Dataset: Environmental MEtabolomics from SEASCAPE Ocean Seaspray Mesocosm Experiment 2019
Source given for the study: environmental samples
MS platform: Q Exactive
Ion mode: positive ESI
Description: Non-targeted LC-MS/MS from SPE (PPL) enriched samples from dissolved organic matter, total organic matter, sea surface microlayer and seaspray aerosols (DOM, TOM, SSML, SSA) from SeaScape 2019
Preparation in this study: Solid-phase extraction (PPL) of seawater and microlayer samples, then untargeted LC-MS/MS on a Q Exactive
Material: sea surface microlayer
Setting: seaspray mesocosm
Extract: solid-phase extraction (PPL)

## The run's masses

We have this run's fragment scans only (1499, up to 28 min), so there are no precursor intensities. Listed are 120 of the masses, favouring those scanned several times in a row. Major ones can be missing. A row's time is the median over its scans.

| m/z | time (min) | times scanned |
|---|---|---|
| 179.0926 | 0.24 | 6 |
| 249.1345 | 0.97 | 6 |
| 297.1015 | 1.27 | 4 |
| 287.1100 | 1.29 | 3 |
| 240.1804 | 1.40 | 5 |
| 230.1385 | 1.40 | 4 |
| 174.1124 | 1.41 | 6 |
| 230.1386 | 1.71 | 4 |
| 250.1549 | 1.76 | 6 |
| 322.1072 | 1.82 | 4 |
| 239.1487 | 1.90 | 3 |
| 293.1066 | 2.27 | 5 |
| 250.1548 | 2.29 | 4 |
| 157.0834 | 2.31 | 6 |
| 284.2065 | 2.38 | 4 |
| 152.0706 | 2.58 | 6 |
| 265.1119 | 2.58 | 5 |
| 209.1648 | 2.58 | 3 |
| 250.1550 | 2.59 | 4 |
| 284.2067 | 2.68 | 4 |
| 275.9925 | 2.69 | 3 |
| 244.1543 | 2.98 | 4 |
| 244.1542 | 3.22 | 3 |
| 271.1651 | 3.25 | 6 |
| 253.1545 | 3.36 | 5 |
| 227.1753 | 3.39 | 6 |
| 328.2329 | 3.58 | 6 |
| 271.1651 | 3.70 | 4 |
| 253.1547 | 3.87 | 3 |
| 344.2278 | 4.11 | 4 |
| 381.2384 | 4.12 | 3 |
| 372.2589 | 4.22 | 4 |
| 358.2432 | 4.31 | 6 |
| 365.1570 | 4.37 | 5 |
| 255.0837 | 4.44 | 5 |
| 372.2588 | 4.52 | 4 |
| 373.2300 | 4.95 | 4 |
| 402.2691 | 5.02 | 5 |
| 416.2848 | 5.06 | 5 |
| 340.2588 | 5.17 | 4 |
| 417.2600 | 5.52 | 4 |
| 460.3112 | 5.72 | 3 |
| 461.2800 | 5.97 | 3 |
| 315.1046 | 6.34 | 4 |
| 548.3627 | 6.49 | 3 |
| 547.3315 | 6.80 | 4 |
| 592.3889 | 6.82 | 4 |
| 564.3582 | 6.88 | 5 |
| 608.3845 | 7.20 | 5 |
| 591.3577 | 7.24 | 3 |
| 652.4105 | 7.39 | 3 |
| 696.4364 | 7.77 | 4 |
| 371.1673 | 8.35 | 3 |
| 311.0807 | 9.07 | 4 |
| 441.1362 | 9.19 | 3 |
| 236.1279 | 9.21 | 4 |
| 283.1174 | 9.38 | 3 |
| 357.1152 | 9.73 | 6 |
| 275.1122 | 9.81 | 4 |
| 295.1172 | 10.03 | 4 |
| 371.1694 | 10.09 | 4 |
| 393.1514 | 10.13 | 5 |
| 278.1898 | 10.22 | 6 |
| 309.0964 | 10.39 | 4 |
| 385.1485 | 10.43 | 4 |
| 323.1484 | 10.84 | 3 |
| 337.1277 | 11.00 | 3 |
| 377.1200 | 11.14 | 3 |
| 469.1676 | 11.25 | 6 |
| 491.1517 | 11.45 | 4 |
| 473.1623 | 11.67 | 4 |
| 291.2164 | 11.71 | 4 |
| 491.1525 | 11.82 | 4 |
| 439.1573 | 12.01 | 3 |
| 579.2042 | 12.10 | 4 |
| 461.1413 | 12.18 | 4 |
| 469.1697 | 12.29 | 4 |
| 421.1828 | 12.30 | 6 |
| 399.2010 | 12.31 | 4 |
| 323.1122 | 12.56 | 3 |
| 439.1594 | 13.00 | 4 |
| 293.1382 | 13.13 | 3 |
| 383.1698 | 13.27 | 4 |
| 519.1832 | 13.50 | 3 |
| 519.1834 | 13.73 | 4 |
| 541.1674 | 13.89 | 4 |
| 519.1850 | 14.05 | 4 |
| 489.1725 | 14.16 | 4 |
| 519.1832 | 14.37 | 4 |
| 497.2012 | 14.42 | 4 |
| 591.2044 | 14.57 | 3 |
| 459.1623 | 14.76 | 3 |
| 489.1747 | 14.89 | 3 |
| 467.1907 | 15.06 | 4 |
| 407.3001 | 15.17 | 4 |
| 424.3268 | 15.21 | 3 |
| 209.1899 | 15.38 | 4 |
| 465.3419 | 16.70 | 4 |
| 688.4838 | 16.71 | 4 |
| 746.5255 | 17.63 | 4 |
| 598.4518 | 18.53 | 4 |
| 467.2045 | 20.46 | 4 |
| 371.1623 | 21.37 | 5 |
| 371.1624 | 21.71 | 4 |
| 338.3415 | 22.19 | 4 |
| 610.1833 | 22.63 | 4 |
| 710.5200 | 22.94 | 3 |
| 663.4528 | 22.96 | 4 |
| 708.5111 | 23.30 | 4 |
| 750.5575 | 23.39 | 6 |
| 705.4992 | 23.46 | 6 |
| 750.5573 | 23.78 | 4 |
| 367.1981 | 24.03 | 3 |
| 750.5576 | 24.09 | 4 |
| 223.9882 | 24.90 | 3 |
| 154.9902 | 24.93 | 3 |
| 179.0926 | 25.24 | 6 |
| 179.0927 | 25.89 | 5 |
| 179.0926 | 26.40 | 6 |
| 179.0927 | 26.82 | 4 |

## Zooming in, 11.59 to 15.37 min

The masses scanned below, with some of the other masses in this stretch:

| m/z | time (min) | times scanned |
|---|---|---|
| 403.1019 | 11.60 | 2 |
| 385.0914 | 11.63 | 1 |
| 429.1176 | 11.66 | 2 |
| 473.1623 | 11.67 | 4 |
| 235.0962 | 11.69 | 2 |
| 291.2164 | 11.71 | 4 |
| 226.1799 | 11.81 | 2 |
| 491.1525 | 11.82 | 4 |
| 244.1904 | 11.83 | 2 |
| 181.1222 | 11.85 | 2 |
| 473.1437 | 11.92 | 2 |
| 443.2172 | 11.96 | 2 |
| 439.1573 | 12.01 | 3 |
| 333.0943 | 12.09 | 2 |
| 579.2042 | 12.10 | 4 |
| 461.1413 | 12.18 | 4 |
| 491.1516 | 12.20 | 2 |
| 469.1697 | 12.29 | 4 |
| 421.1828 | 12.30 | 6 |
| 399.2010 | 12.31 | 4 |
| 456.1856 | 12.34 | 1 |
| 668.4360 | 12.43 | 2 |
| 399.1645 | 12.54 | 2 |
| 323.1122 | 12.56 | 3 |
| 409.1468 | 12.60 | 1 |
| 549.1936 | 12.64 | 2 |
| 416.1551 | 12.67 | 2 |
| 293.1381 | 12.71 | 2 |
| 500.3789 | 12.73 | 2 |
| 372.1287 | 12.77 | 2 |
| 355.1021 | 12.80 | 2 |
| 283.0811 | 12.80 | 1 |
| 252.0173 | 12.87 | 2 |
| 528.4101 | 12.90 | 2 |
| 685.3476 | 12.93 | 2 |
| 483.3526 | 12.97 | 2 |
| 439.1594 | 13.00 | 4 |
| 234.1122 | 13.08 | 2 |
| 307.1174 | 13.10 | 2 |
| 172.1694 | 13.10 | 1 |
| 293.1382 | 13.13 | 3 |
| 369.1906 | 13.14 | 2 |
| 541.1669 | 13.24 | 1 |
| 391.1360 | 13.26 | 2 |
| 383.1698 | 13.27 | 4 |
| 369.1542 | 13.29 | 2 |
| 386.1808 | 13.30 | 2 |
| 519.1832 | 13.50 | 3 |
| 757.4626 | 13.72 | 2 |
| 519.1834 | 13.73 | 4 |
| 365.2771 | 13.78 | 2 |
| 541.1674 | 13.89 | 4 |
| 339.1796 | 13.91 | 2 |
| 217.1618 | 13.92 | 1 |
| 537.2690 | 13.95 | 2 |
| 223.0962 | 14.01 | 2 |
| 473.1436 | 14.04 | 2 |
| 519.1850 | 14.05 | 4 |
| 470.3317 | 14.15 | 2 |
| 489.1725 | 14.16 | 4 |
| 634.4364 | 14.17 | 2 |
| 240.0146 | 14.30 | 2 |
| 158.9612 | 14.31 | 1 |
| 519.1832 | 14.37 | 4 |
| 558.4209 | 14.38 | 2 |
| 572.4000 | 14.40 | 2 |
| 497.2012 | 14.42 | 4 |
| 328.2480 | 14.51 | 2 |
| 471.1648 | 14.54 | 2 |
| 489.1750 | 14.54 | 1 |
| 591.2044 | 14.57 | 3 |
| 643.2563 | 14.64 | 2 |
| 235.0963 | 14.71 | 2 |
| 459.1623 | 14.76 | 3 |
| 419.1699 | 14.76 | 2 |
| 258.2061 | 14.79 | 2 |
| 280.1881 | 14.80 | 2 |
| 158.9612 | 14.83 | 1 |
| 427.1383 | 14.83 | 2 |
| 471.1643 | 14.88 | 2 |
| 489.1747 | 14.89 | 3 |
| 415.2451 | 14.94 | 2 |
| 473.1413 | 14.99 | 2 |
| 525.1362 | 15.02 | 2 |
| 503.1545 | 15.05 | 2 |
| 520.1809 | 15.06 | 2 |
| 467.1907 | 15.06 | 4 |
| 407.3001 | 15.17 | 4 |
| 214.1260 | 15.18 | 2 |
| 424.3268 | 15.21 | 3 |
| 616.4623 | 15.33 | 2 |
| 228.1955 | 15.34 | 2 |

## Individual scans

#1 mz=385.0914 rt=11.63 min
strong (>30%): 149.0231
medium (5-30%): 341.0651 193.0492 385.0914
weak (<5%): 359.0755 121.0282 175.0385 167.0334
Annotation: Ion formula C20H17O8+; adduct and structure open. Estimated probability 0.94.
Annotated peaks: 149.0231 = C8H5O3+; 193.0492 = C10H9O4+; 341.0651 = C18H13O7+ (C2H4O lost); 359.0755 = C18H15O8+ (C2H2 lost); 385.0914 = C20H17O8+ precursor

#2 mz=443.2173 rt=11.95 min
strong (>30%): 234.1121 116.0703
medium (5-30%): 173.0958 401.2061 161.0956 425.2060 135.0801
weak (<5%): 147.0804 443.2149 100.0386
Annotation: Ion formula C24H31N2O6+; adduct and structure open. Estimated probability 0.99. Likely class: Benzene and substituted derivatives.
Annotated peaks: 116.0703 = C5H10NO2+; 135.0801 = C9H11O+; 147.0804 = C10H11O+; 161.0956 = C11H13O+; 173.0958 = C12H13O+; 234.1121 = C13H16NO3+; 401.2061 = C22H29N2O5+ (C2H2O lost); 425.2060 = C24H29N2O5+ (H2O lost); 443.2149 = C24H31N2O6+ precursor

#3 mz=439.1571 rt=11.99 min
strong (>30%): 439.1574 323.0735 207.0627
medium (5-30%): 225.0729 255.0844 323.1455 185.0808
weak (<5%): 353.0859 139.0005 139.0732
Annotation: C19H28NaO10+; most likely C19H28O10 as [M+Na]+. No structure assigned. Estimated probability 0.98. Likely class: Carboxylic acids and derivatives.
Annotated peaks: 139.0005 = C4H4NaO4+; 139.0732 = C6H12NaO2+; 185.0808 = C9H13O4+; 207.0627 = C9H12NaO4+; 225.0729 = C9H14NaO5+; 323.0735 = C13H16NaO8+; 323.1455 = C15H24NaO6+; 439.1574 = C19H28NaO10+ precursor

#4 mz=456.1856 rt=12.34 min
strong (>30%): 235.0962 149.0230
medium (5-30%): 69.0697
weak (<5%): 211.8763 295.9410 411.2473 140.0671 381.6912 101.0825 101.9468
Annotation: Ion formula C21H30NO10+; adduct and structure open. Estimated probability 0.91.
Annotated peaks: 69.0697 = C5H9+; 149.0230 = C8H5O3+; 235.0962 = C13H15O4+

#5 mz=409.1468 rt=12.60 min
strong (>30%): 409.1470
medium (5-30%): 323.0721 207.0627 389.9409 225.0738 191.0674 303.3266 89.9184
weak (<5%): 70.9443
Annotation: Tentative composition C18H26NaO9+. Estimated probability 0.74.
Annotated peaks: 191.0674 = C9H12NaO3+; 207.0627 = C9H12NaO4+; 225.0738 = C9H14NaO5+; 323.0721 = C13H16NaO8+ (C5H10O lost); 409.1470 = C18H26NaO9+ precursor

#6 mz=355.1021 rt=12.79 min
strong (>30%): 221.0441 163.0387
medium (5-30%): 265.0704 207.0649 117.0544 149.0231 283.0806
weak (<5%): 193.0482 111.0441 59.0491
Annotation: Ion formula C16H19O9+; adduct and structure open. Estimated probability 0.99.
Annotated peaks: 117.0544 = C5H9O3+; 149.0231 = C8H5O3+; 163.0387 = C9H7O3+; 207.0649 = C11H11O4+; 221.0441 = C11H9O5+; 265.0704 = C13H13O6+ (C3H6O3 lost); 283.0806 = C13H15O7+ (C3H4O2 lost)

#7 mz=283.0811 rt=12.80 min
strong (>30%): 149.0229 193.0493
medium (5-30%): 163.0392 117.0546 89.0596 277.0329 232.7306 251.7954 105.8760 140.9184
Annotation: C13H15O7+; most likely C13H14O7 as [M+H]+. No structure assigned. Estimated probability 0.92. Likely class: Benzene and substituted derivatives.
Annotated peaks: 89.0596 = C4H9O2+; 117.0546 = C5H9O3+; 149.0229 = C8H5O3+; 163.0392 = C9H7O3+; 193.0493 = C10H9O4+ (C3H6O3 lost)

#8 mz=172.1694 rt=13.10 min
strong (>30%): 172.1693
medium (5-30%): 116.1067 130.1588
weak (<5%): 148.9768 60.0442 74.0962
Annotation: C10H22NO+; most likely C10H21NO as [M+H]+. No structure assigned. Estimated probability 0.98. Likely class: Carboxylic acids and derivatives.
Annotated peaks: 60.0442 = C2H6NO+; 116.1067 = C6H14NO+ (C4H8 lost); 130.1588 = C8H20N+ (C2H2O lost); 172.1693 = C10H22NO+ precursor
Candidates for C10H21NO [M+H]+, with the chance of each: N,N-Dibutylacetamide, CCCCN(CCCC)C(C)=O, p=0.17; not listed, p=0.83

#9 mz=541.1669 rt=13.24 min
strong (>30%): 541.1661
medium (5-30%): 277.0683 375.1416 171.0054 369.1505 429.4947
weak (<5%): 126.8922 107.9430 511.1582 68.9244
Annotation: Tentative composition C26H30NaO11+.

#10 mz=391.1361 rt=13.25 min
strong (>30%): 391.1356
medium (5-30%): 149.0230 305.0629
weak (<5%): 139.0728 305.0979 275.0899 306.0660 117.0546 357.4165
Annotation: C18H24NaO8+; most likely C18H24O8 as [M+Na]+. No structure assigned. Estimated probability 0.96.
Annotated peaks: 117.0546 = C5H9O3+; 139.0728 = C6H12NaO2+; 149.0230 = C8H5O3+; 275.0899 = C15H15O5+; 305.0629 = C13H14NaO7+ (C5H10O lost); 391.1356 = C18H24NaO8+ precursor
Candidates for C18H24O8 [M+Na]+, with the chance of each: O=C1OCCOCCOCCOCCOCCOC(=O)c2cccc1c2, p=0.13; O=C1OCCOCCOCCOCCOCCOC(=O)c2ccc1cc2, p=0.04; O=C1OCCOCCOCCOCCOCCOC(=O)c2ccccc21 (in silico), p=0.03; not listed, p=0.80

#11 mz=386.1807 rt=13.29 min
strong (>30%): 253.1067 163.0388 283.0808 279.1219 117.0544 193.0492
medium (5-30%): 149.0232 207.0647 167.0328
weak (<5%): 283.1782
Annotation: Elutes with scan 10, and the two masses fit one molecule, C18H24O8, as [M+Na]+ there and [M+NH4]+ here. So this ion is probably C18H28NO8+.
Annotated peaks: 117.0544 = C5H9O3+; 149.0232 = C8H5O3+; 163.0388 = C9H7O3+; 167.0328 = C8H7O4+; 193.0492 = C10H9O4+; 207.0647 = C11H11O4+; 253.1067 = C13H17O5+; 279.1219 = C15H19O5+; 283.0808 = C13H15O7+

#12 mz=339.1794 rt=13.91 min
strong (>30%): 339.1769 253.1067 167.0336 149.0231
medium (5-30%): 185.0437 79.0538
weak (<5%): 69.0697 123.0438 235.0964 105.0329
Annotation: Ranked ion formulas (unconfirmed): C18H27O6+ 0.77. Top candidate: [M+H]+ of C18H26O6. If C18H27O6+: peaks explained: 253.1067 C13H17O5+, 185.0437 C8H9O5+, 167.0336 C8H7O4+, 149.0231 C8H5O3+, 79.0538 C6H7+, 69.0697 C5H9+.

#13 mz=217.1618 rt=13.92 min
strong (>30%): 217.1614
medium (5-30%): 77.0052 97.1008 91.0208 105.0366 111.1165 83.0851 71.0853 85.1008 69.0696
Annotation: C12H25OS+; most likely C12H24OS as [M+H]+. No structure assigned. Estimated probability 0.89.
Annotated peaks: 69.0696 = C5H9+; 71.0853 = C5H11+; 77.0052 = C2H5OS+; 83.0851 = C6H11+; 85.1008 = C6H13+; 91.0208 = C3H7OS+; 97.1008 = C7H13+; 105.0366 = C4H9OS+; 111.1165 = C8H15+; 217.1614 = C12H25OS+ precursor

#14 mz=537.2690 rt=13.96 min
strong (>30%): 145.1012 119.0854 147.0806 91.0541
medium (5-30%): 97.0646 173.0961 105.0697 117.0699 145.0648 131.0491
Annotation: Ion formula C28H41O10+; adduct and structure open. Estimated probability 0.97.
Annotated peaks: 91.0541 = C7H7+; 97.0646 = C6H9O+; 105.0697 = C8H9+; 117.0699 = C9H9+; 119.0854 = C9H11+; 131.0491 = C9H7O+; 145.0648 = C10H9O+; 145.1012 = C11H13+; 147.0806 = C10H11O+; 173.0961 = C12H13O+

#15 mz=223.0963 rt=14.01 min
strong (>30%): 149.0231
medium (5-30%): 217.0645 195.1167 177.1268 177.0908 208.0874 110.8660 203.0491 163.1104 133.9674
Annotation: C12H15O4+; most likely C12H14O4 as [M+H]+. No structure assigned. Estimated probability 0.94.
Annotated peaks: 149.0231 = C8H5O3+ (C4H10O lost); 177.0908 = C11H13O2+ (CH2O2 lost)
Candidates for C12H14O4 [M+H]+, with the chance of each: Diethyl phthalate, CCOC(=O)c1ccccc1C(=O)OCC, p=0.43; Monobutyl phthalate, CCCCOC(=O)c1ccccc1C(=O)O, p=0.11; not listed, p=0.46

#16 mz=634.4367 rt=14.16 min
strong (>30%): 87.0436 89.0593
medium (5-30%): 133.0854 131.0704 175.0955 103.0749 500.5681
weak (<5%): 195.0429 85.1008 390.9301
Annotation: Tentative composition C29H64NO13+. Estimated probability 0.66. Likely class: Organooxygen compounds.
Annotated peaks: 85.1008 = C6H13+; 87.0436 = C4H7O2+; 89.0593 = C4H9O2+; 103.0749 = C5H11O2+; 131.0704 = C6H11O3+; 133.0854 = C6H13O3+; 175.0955 = C8H15O4+; 195.0429 = C13H7O2+
Candidates for C29H60O13 [M+NH4]+, with the chance of each: CCCCCOCCOCCOCCOCCOCCOCCOCCOCCOCCOCCOCCOCCO, p=0.45; CCC(C)COCCOCCOCCOCCOCCOCCOCCOCCOCCOCCOCCOCCO, p=0.05; not listed, p=0.50

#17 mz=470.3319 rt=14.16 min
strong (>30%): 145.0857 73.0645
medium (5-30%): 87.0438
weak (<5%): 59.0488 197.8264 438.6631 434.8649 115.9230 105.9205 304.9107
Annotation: C22H48NO9+; most likely C22H44O9 as [M+NH4]+. No structure assigned. Estimated probability 0.89.
Annotated peaks: 73.0645 = C4H9O+; 87.0438 = C4H7O2+; 145.0857 = C7H13O3+

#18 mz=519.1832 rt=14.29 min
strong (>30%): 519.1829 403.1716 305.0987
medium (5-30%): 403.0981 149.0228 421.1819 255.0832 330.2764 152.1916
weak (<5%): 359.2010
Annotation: Tentative composition C24H32NaO11+. Estimated probability 0.57.
Annotated peaks: 149.0228 = C8H5O3+; 255.0832 = C10H16NaO6+; 305.0987 = C14H18NaO6+; 403.0981 = C18H20NaO9+; 403.1716 = C20H28NaO7+; 421.1819 = C20H30NaO8+ (C4H2O3 lost); 519.1829 = C24H32NaO11+ precursor

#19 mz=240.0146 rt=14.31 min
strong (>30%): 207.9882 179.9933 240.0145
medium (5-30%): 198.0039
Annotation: Likely methyl 2-(1,3-benzothiazol-2-ylsulfanyl)acetate, COC(=O)CSc1nc2ccccc2s1 (C10H9NO2S2, [M+H]+). Estimated probability 0.80. Likely class: Benzothiazoles.
Annotated peaks: 179.9933 = C8H6NS2+ (*CSc1nc2ccccc2s1); 198.0039 = C8H8NOS2+ (C2H2O lost); 207.9882 = C9H6NOS2+ (CH4O lost); 240.0145 = C10H10NO2S2+ precursor
Candidates for C10H9NO2S2 [M+H]+, with the chance of each: methyl 2-(1,3-benzothiazol-2-ylsulfanyl)acetate, COC(=O)CSc1nc2ccccc2s1, p=0.80; not listed, p=0.20

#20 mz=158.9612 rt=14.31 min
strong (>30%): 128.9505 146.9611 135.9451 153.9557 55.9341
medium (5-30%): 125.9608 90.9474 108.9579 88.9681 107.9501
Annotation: Reads as inorganic or metal-containing ion. Estimated probability 0.80.

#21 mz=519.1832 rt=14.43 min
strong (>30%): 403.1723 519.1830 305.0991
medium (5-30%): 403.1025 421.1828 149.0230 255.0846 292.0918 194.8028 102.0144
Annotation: Tentative composition C24H32NaO11+. Estimated probability 0.57.
Annotated peaks: 149.0230 = C8H5O3+; 305.0991 = C14H18NaO6+; 403.1723 = C20H28NaO7+; 421.1828 = C20H30NaO8+ (C4H2O3 lost); 519.1830 = C24H32NaO11+ precursor

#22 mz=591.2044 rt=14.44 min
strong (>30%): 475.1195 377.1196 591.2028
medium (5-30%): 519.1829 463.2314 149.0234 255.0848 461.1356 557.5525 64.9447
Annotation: Tentative composition C27H36NaO13+. Estimated probability 0.87.
Annotated peaks: 149.0234 = C8H5O3+; 377.1196 = C17H22NaO8+; 463.2314 = C25H35O8+; 475.1195 = C21H24NaO11+; 519.1829 = C24H32NaO11+ (C3H4O2 lost); 591.2028 = C27H36NaO13+ precursor

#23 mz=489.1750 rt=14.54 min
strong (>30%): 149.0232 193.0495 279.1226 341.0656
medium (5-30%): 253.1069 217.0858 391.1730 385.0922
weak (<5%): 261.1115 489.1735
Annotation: C25H29O10+; most likely C25H28O10 as [M+H]+. No structure assigned. Estimated probability 0.86. Likely class: Benzene and substituted derivatives.
Annotated peaks: 149.0232 = C8H5O3+; 193.0495 = C10H9O4+; 217.0858 = C13H13O3+; 253.1069 = C13H17O5+; 261.1115 = C15H17O4+; 279.1226 = C15H19O5+; 341.0656 = C18H13O7+; 385.0922 = C20H17O8+; 489.1735 = C25H29O10+ precursor

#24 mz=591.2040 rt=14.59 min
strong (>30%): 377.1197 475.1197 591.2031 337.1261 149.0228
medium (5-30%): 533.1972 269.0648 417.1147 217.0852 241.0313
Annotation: C27H36NaO13+; most likely C27H36O13 as [M+Na]+. No structure assigned. Estimated probability 0.92.
Annotated peaks: 149.0228 = C8H5O3+; 217.0852 = C13H13O3+; 241.0313 = C8H10NaO7+; 269.0648 = C12H13O7+; 337.1261 = C15H22NaO7+; 377.1197 = C17H22NaO8+; 417.1147 = C19H22NaO9+; 475.1197 = C21H24NaO11+; 533.1972 = C25H34NaO11+ (C2H2O2 lost); 591.2031 = C27H36NaO13+ precursor

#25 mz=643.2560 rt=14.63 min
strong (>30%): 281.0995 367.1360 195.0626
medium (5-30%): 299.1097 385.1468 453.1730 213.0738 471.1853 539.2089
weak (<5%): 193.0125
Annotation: Likely CC(O)CC(=O)OC(C)CC(=O)OC(C)CC(=O)OC(C)CC(=O)OC(C)CC(=O)OC(C)CC(=O)OC(C)CC(=O)O (C28H44O15, [M+Na]+). Estimated probability 0.80. Likely class: Carboxylic acids and derivatives.
Annotated peaks: 193.0125 = C9H5O5+; 195.0626 = C8H12NaO4+; 213.0738 = C8H14NaO5+; 281.0995 = C12H18NaO6+; 299.1097 = C12H20NaO7+; 367.1360 = C16H24NaO8+; 385.1468 = C16H26NaO9+; 453.1730 = C20H30NaO10+; 471.1853 = C22H31O11+; 539.2089 = C24H36NaO12+
Candidates for C28H44O15 [M+Na]+, with the chance of each: CC(O)CC(=O)OC(C)CC(=O)OC(C)CC(=O)OC(C)CC(=O)OC(C)CC(=O)OC(C)CC(=O)OC(C)CC(=O)O, p=0.80; not listed, p=0.20

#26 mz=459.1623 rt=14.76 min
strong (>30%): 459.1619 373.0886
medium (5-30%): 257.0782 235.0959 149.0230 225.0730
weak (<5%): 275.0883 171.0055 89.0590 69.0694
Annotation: C22H28NaO9+; most likely C22H28O9 as [M+Na]+. No structure assigned. Estimated probability 0.92.
Annotated peaks: 69.0694 = C5H9+; 89.0590 = C4H9O2+; 149.0230 = C8H5O3+; 225.0730 = C9H14NaO5+; 235.0959 = C13H15O4+; 257.0782 = C13H14NaO4+; 275.0883 = C13H16NaO5+; 373.0886 = C17H18NaO8+ (C5H10O lost); 459.1619 = C22H28NaO9+ precursor

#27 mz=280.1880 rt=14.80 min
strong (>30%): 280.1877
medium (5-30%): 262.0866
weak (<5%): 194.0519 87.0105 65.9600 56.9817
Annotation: Ion formula C14H27NNaO3+; adduct and structure open. This ion alone may not settle the call.

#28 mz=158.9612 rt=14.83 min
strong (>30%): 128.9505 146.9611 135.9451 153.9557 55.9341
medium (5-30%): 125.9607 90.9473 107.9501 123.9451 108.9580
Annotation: Reads as inorganic or metal-containing ion. Estimated probability 0.80.

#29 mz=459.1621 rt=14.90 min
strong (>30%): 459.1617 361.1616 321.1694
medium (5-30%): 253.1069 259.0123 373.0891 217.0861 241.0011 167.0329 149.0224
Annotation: C22H28NaO9+; most likely C22H28O9 as [M+Na]+. No structure assigned. Estimated probability 0.85.
Annotated peaks: 149.0224 = C8H5O3+; 167.0329 = C8H7O4+; 217.0861 = C13H13O3+; 253.1069 = C13H17O5+; 321.1694 = C18H25O5+; 361.1616 = C18H26NaO6+ (C4H2O3 lost); 373.0891 = C17H18NaO8+ (C5H10O lost); 459.1617 = C22H28NaO9+ precursor
Candidates for C22H28O9 [M+Na]+, with the chance of each: CC(C)(CO)COC(=O)c1ccc(C(=O)OCC(C)(C)COC(=O)C=CC(=O)O)cc1 (in silico), p=0.15; not listed, p=0.85

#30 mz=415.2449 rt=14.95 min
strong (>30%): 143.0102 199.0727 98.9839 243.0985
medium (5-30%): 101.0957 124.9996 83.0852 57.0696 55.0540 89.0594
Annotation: C18H40O8P+; most likely C18H39O8P as [M+H]+. No structure assigned. Estimated probability 0.98. Likely class: Organic phosphoric acids and derivatives.
Annotated peaks: 55.0540 = C4H7+; 57.0696 = C4H9+; 83.0852 = C6H11+; 89.0594 = C4H9O2+; 98.9839 = H4O4P+; 101.0957 = C6H13O+; 124.9996 = C2H6O4P+; 143.0102 = C2H8O5P+; 199.0727 = C6H16O5P+; 243.0985 = C8H20O6P+

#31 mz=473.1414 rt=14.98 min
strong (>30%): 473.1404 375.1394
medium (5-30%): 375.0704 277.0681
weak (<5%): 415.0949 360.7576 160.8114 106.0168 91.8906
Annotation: C22H26NaO10+; most likely C22H26O10 as [M+Na]+. No structure assigned.

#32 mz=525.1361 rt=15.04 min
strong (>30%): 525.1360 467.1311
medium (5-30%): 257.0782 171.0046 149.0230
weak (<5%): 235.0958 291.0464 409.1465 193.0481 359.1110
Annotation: C25H26NaO11+; most likely C25H26O11 as [M+Na]+. No structure assigned. Estimated probability 0.83.
Annotated peaks: 149.0230 = C8H5O3+; 235.0958 = C13H15O4+; 257.0782 = C13H14NaO4+; 291.0464 = C12H12NaO7+; 359.1110 = C19H19O7+; 467.1311 = C23H24NaO9+ (C2H2O2 lost); 525.1360 = C25H26NaO11+ precursor

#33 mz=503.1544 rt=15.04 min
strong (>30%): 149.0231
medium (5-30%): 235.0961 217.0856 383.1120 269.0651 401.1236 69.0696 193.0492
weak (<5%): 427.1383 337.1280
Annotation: Comes out with scan 32, and the two masses fit one molecule, C25H26O11, as [M+Na]+ there and [M+H]+ here. That would make the ion C25H27O11+.
Annotated peaks: 69.0696 = C5H9+; 149.0231 = C8H5O3+; 193.0492 = C10H9O4+; 217.0856 = C13H13O3+; 235.0961 = C13H15O4+; 269.0651 = C12H13O7+; 383.1120 = C21H19O7+; 401.1236 = C21H21O8+; 427.1383 = C23H23O8+ (C2H4O3 lost)

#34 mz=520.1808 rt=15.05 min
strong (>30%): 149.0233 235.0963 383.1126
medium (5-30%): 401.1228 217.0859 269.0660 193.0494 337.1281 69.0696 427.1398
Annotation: Elutes with scan 32, and the two masses fit one molecule, C25H26O11, as [M+Na]+ there and [M+NH4]+ here. The ion is then C25H30NO11+.
Annotated peaks: 69.0696 = C5H9+; 149.0233 = C8H5O3+; 193.0494 = C10H9O4+; 217.0859 = C13H13O3+; 235.0963 = C13H15O4+; 337.1281 = C17H21O7+; 383.1126 = C21H19O7+; 401.1228 = C21H21O8+

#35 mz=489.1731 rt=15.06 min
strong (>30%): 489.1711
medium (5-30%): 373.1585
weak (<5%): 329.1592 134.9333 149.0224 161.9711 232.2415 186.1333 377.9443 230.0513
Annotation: Tentative composition C23H30NaO10+. A better scan would help confirm this.

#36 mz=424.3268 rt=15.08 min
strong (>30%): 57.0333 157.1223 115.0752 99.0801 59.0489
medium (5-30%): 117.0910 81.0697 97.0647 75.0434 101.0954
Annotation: [M+NH4]+ of C21H42O7; best candidate, uncertain: C=CCOCC(C)OCC(C)OCC(C)OCC(C)OCC(C)OCC(C)O. Estimated probability 0.62. Likely class: Organooxygen compounds.
Annotated peaks: 57.0333 = C3H5O+; 59.0489 = C3H7O+; 75.0434 = C3H7O2+; 81.0697 = C6H9+; 97.0647 = C6H9O+; 99.0801 = C6H11O+; 101.0954 = C6H13O+; 115.0752 = C6H11O2+; 117.0910 = C6H13O2+; 157.1223 = C9H17O2+
Candidates for C21H42O7 [M+NH4]+, with the chance of each: C=CCOCC(C)OCC(C)OCC(C)OCC(C)OCC(C)OCC(C)O, p=0.62; C=CCOC(C)COC(C)COC(C)COC(C)COC(C)COC(C)CO (in silico), p=0.03; not listed, p=0.35

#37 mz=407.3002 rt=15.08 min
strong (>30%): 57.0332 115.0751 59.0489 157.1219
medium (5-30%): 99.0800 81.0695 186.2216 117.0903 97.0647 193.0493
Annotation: Comes out with scan 36, and the two masses fit one molecule, C21H42O7, as [M+NH4]+ there and [M+H]+ here. [M+H]+ of C21H42O7; best candidate, uncertain: C=CCOCC(C)OCC(C)OCC(C)OCC(C)OCC(C)OCC(C)O. Estimated probability 0.53. Likely class: Organooxygen compounds.
Annotated peaks: 57.0332 = C3H5O+; 59.0489 = C3H7O+; 81.0695 = C6H9+; 97.0647 = C6H9O+; 99.0800 = C6H11O+; 115.0751 = C6H11O2+; 117.0903 = C6H13O2+; 157.1219 = C9H17O2+
Candidates for C21H42O7 [M+H]+, with the chance of each: C=CCOCC(C)OCC(C)OCC(C)OCC(C)OCC(C)OCC(C)O, p=0.53; not listed, p=0.47

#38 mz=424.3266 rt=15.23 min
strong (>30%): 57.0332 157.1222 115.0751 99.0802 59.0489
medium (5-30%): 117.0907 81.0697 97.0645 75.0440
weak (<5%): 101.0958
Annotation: [M+NH4]+ of C21H42O7; best candidate, uncertain: C=CCOCC(C)OCC(C)OCC(C)OCC(C)OCC(C)OCC(C)O. Estimated probability 0.62. Likely class: Organooxygen compounds.
Annotated peaks: 57.0332 = C3H5O+; 59.0489 = C3H7O+; 75.0440 = C3H7O2+; 81.0697 = C6H9+; 97.0645 = C6H9O+; 99.0802 = C6H11O+; 101.0958 = C6H13O+; 115.0751 = C6H11O2+; 117.0907 = C6H13O2+; 157.1222 = C9H17O2+
Candidates for C21H42O7 [M+NH4]+, with the chance of each: C=CCOCC(C)OCC(C)OCC(C)OCC(C)OCC(C)OCC(C)O, p=0.62; C=CCOC(C)COC(C)COC(C)COC(C)COC(C)COC(C)CO (in silico), p=0.03; not listed, p=0.35

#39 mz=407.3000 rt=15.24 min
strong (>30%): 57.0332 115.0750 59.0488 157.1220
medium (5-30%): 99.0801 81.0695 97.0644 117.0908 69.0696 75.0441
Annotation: Comes out with scan 36, and together they fit one molecule, C21H42O7, as [M+NH4]+ there and [M+H]+ here. [M+H]+ of C21H42O7; best candidate, uncertain: C=CCOCC(C)OCC(C)OCC(C)OCC(C)OCC(C)OCC(C)O. Estimated probability 0.55. Likely class: Organooxygen compounds.
Annotated peaks: 57.0332 = C3H5O+; 59.0488 = C3H7O+; 69.0696 = C5H9+; 75.0441 = C3H7O2+; 81.0695 = C6H9+; 97.0644 = C6H9O+; 99.0801 = C6H11O+; 115.0750 = C6H11O2+; 117.0908 = C6H13O2+; 157.1220 = C9H17O2+
Candidates for C21H42O7 [M+H]+, with the chance of each: C=CCOCC(C)OCC(C)OCC(C)OCC(C)OCC(C)OCC(C)O, p=0.55; not listed, p=0.45

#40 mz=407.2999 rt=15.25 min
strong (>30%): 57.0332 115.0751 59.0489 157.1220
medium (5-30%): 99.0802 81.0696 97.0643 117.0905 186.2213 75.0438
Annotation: Elutes with scan 36, and the two masses fit one molecule, C21H42O7, as [M+NH4]+ there and [M+H]+ here. [M+H]+ of C21H42O7; best candidate, uncertain: C=CCOCC(C)OCC(C)OCC(C)OCC(C)OCC(C)OCC(C)O. Estimated probability 0.55. Likely class: Organooxygen compounds.
Annotated peaks: 57.0332 = C3H5O+; 59.0489 = C3H7O+; 75.0438 = C3H7O2+; 81.0696 = C6H9+; 97.0643 = C6H9O+; 99.0802 = C6H11O+; 115.0751 = C6H11O2+; 117.0905 = C6H13O2+; 157.1220 = C9H17O2+
Candidates for C21H42O7 [M+H]+, with the chance of each: C=CCOCC(C)OCC(C)OCC(C)OCC(C)OCC(C)OCC(C)O, p=0.55; not listed, p=0.45

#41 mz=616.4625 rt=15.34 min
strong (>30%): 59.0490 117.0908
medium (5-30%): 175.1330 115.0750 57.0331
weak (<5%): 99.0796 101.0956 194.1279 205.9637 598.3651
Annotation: Likely PPG (10), CC(O)COC(C)COC(C)COC(C)COC(C)COC(C)COC(C)COC(C)COC(C)COC(C)CO (C30H62O11, [M+NH4]+). Estimated probability 0.81. Likely class: Organooxygen compounds.
Annotated peaks: 57.0331 = C3H5O+; 59.0490 = C3H7O+; 115.0750 = C6H11O2+; 117.0908 = C6H13O2+; 175.1330 = C9H19O3+
Candidates for C30H62O11 [M+NH4]+, with the chance of each: PPG (10), CC(O)COC(C)COC(C)COC(C)COC(C)COC(C)COC(C)COC(C)COC(C)COC(C)CO, p=0.81; CC(O)COC(C)COC(C)COC(C)COC(C)COCC(C)OCC(C)OCC(C)OCC(C)OCC(C)O, p=0.06; not listed, p=0.13

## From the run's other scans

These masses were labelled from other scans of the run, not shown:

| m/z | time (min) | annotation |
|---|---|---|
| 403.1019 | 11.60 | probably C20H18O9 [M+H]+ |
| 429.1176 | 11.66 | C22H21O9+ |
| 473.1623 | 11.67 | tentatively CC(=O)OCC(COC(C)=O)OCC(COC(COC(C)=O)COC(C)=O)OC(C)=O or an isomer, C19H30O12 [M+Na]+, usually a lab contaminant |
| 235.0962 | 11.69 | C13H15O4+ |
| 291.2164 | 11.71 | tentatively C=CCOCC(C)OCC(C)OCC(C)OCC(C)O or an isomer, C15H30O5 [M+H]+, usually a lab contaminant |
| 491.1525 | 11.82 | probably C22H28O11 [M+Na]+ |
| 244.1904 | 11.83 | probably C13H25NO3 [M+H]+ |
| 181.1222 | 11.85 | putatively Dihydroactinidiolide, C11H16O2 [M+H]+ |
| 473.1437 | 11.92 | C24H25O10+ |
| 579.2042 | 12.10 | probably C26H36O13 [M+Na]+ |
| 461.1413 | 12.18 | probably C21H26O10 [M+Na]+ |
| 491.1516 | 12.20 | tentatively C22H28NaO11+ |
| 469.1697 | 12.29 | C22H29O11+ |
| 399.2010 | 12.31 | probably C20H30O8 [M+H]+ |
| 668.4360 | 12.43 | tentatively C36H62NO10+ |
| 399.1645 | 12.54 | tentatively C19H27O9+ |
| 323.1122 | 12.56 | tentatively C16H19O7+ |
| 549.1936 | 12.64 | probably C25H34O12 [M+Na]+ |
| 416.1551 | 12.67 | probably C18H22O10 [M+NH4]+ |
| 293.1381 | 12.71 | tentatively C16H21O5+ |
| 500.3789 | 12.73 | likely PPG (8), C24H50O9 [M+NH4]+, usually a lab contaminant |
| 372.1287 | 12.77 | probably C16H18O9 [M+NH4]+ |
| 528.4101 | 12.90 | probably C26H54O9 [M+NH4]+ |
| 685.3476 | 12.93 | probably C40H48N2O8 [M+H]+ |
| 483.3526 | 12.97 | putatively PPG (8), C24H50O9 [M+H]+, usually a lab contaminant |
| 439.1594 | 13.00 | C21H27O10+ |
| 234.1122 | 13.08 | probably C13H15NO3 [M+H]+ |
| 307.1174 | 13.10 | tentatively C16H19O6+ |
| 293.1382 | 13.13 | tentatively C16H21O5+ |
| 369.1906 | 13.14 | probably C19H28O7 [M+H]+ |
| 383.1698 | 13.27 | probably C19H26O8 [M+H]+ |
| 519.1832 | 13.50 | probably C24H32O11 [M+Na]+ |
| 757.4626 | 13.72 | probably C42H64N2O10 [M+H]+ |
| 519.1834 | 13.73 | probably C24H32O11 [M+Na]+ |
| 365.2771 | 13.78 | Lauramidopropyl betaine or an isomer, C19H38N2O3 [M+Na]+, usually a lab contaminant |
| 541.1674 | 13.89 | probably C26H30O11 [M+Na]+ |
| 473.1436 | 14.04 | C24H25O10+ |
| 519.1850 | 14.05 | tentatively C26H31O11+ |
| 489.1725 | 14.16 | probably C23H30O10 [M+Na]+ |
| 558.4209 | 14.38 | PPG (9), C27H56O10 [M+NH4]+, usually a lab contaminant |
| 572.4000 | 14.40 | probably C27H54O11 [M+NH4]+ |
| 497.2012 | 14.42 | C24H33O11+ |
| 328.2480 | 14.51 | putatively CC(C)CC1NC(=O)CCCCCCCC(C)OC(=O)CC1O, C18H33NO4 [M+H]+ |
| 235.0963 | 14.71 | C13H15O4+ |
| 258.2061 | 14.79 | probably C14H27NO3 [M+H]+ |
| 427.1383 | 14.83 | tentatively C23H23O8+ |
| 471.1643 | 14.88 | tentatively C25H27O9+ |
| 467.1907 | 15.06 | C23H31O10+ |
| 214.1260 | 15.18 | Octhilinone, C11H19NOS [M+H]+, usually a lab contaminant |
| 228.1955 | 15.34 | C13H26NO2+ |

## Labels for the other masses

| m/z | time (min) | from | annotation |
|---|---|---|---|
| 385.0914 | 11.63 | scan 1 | C20H17O8+ |
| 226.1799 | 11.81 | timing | probably [M+H-H2O]+ of the molecule that gives 244.1904 (C13H25NO3) |
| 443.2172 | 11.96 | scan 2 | C24H31N2O6+ |
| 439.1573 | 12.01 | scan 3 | probably C19H28O10 [M+Na]+ |
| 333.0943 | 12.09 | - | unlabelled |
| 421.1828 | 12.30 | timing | probably [M+Na]+ of the molecule that gives 399.2010 (C20H30O8) |
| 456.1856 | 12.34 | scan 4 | C21H30NO10+ |
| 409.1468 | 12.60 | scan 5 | tentatively C18H26NaO9+ |
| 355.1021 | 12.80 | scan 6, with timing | probably [M+H]+ of the molecule that gives 372.1287 (C16H18O9) |
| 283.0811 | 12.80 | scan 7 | probably C13H14O7 [M+H]+ |
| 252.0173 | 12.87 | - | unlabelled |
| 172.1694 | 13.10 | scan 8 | probably C10H21NO [M+H]+ |
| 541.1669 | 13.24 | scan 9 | tentatively C26H30NaO11+ |
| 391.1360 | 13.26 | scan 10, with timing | probably [M+Na]+ of the molecule that gives 386.1808 (C18H24O8) |
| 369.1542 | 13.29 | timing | probably [M+H]+ of the molecule that gives 386.1808 (C18H24O8) |
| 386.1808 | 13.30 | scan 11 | probably C18H24O8 [M+NH4]+ |
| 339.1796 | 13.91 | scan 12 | unlabelled |
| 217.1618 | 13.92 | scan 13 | probably C12H24OS [M+H]+ |
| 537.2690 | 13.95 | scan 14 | C28H41O10+ |
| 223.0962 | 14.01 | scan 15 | probably C12H14O4 [M+H]+ |
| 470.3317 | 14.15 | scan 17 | probably C22H44O9 [M+NH4]+ |
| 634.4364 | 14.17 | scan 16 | tentatively C29H64NO13+ |
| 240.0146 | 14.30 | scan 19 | likely methyl 2-(1,3-benzothiazol-2-ylsulfanyl)acetate, C10H9NO2S2 [M+H]+, usually a lab contaminant |
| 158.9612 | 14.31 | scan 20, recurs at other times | probably an inorganic or metal-containing ion (perhaps background, or a peak's tail) |
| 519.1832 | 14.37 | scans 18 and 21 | tentatively C24H32NaO11+ |
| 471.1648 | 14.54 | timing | probably [M+H-H2O]+ of the molecule that gives 489.1750 (C25H28O10) |
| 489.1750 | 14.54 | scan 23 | probably C25H28O10 [M+H]+ |
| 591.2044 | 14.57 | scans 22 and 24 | probably C27H36O13 [M+Na]+ |
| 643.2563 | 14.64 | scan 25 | likely CC(O)CC(=O)OC(C)CC(=O)OC(C)CC(=O)OC(C)CC(=O)OC(C)CC(=O)OC(C)CC(=O)OC(C)CC(=O)O, C28H44O15 [M+Na]+, usually a lab contaminant |
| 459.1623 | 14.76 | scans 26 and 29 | probably C22H28O9 [M+Na]+ |
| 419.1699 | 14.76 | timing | probably [M+H-H2O]+ of the molecule that gives 459.1623 (C22H28O9) |
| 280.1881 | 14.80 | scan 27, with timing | probably [M+Na]+ of the molecule that gives 258.2061 (C14H27NO3) |
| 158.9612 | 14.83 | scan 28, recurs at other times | probably an inorganic or metal-containing ion (perhaps background, or a peak's tail) |
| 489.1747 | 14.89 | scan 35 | tentatively C23H30NaO10+ |
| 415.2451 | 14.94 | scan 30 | probably C18H39O8P [M+H]+ |
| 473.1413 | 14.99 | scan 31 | probably C22H26O10 [M+Na]+ |
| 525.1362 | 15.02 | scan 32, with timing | probably [M+Na]+ of the molecule that gives 520.1809 (C25H26O11) |
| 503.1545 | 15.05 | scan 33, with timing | probably [M+H]+ of the molecule that gives 520.1809 (C25H26O11) |
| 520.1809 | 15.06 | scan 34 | probably C25H26O11 [M+NH4]+ |
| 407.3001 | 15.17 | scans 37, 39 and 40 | tentatively C=CCOCC(C)OCC(C)OCC(C)OCC(C)OCC(C)OCC(C)O, C21H42O7 [M+H]+, usually a lab contaminant |
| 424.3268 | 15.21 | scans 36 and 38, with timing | probably [M+NH4]+ of the molecule that gives 407.3001 (tentatively C=CCOCC(C)OCC(C)OCC(C)OCC(C)OCC(C)OCC(C)O), usually a lab contaminant |
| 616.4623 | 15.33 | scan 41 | likely PPG (10), C30H62O11 [M+NH4]+, usually a lab contaminant |

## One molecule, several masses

- At 11.83 min, 2 masses probably come from one molecule, C13H25NO3: 244.1904 [M+H]+ and 226.1799 [M+H-H2O]+.
- At 12.31 min, 2 masses probably come from one molecule, C20H30O8: 399.2010 [M+H]+ and 421.1828 [M+Na]+.
- At 12.77 min, 2 masses probably come from one molecule, C16H18O9: 372.1287 [M+NH4]+ and 355.1021 [M+H]+.
- At 13.30 min, 3 masses probably come from one molecule, C18H24O8: 386.1808 [M+NH4]+, 369.1542 [M+H]+ and 391.1360 [M+Na]+.
- At 14.54 min, 2 masses probably come from one molecule, C25H28O10: 489.1750 [M+H]+ and 471.1648 [M+H-H2O]+.
- At 14.76 min, 2 masses probably come from one molecule, C22H28O9: 459.1623 [M+Na]+ and 419.1699 [M+H-H2O]+.
- At 14.79 min, 2 masses probably come from one molecule, C14H27NO3: 258.2061 [M+H]+ and 280.1881 [M+Na]+.
- At 15.06 min, 3 masses probably come from one molecule, C25H26O11: 520.1809 [M+NH4]+, 503.1545 [M+H]+ and 525.1362 [M+Na]+.
- At 15.17 min, 2 masses probably come from one molecule, tentatively C=CCOCC(C)OCC(C)OCC(C)OCC(C)OCC(C)OCC(C)O (C21H42O7), usually a lab contaminant: 407.3001 [M+H]+ and 424.3268 [M+NH4]+.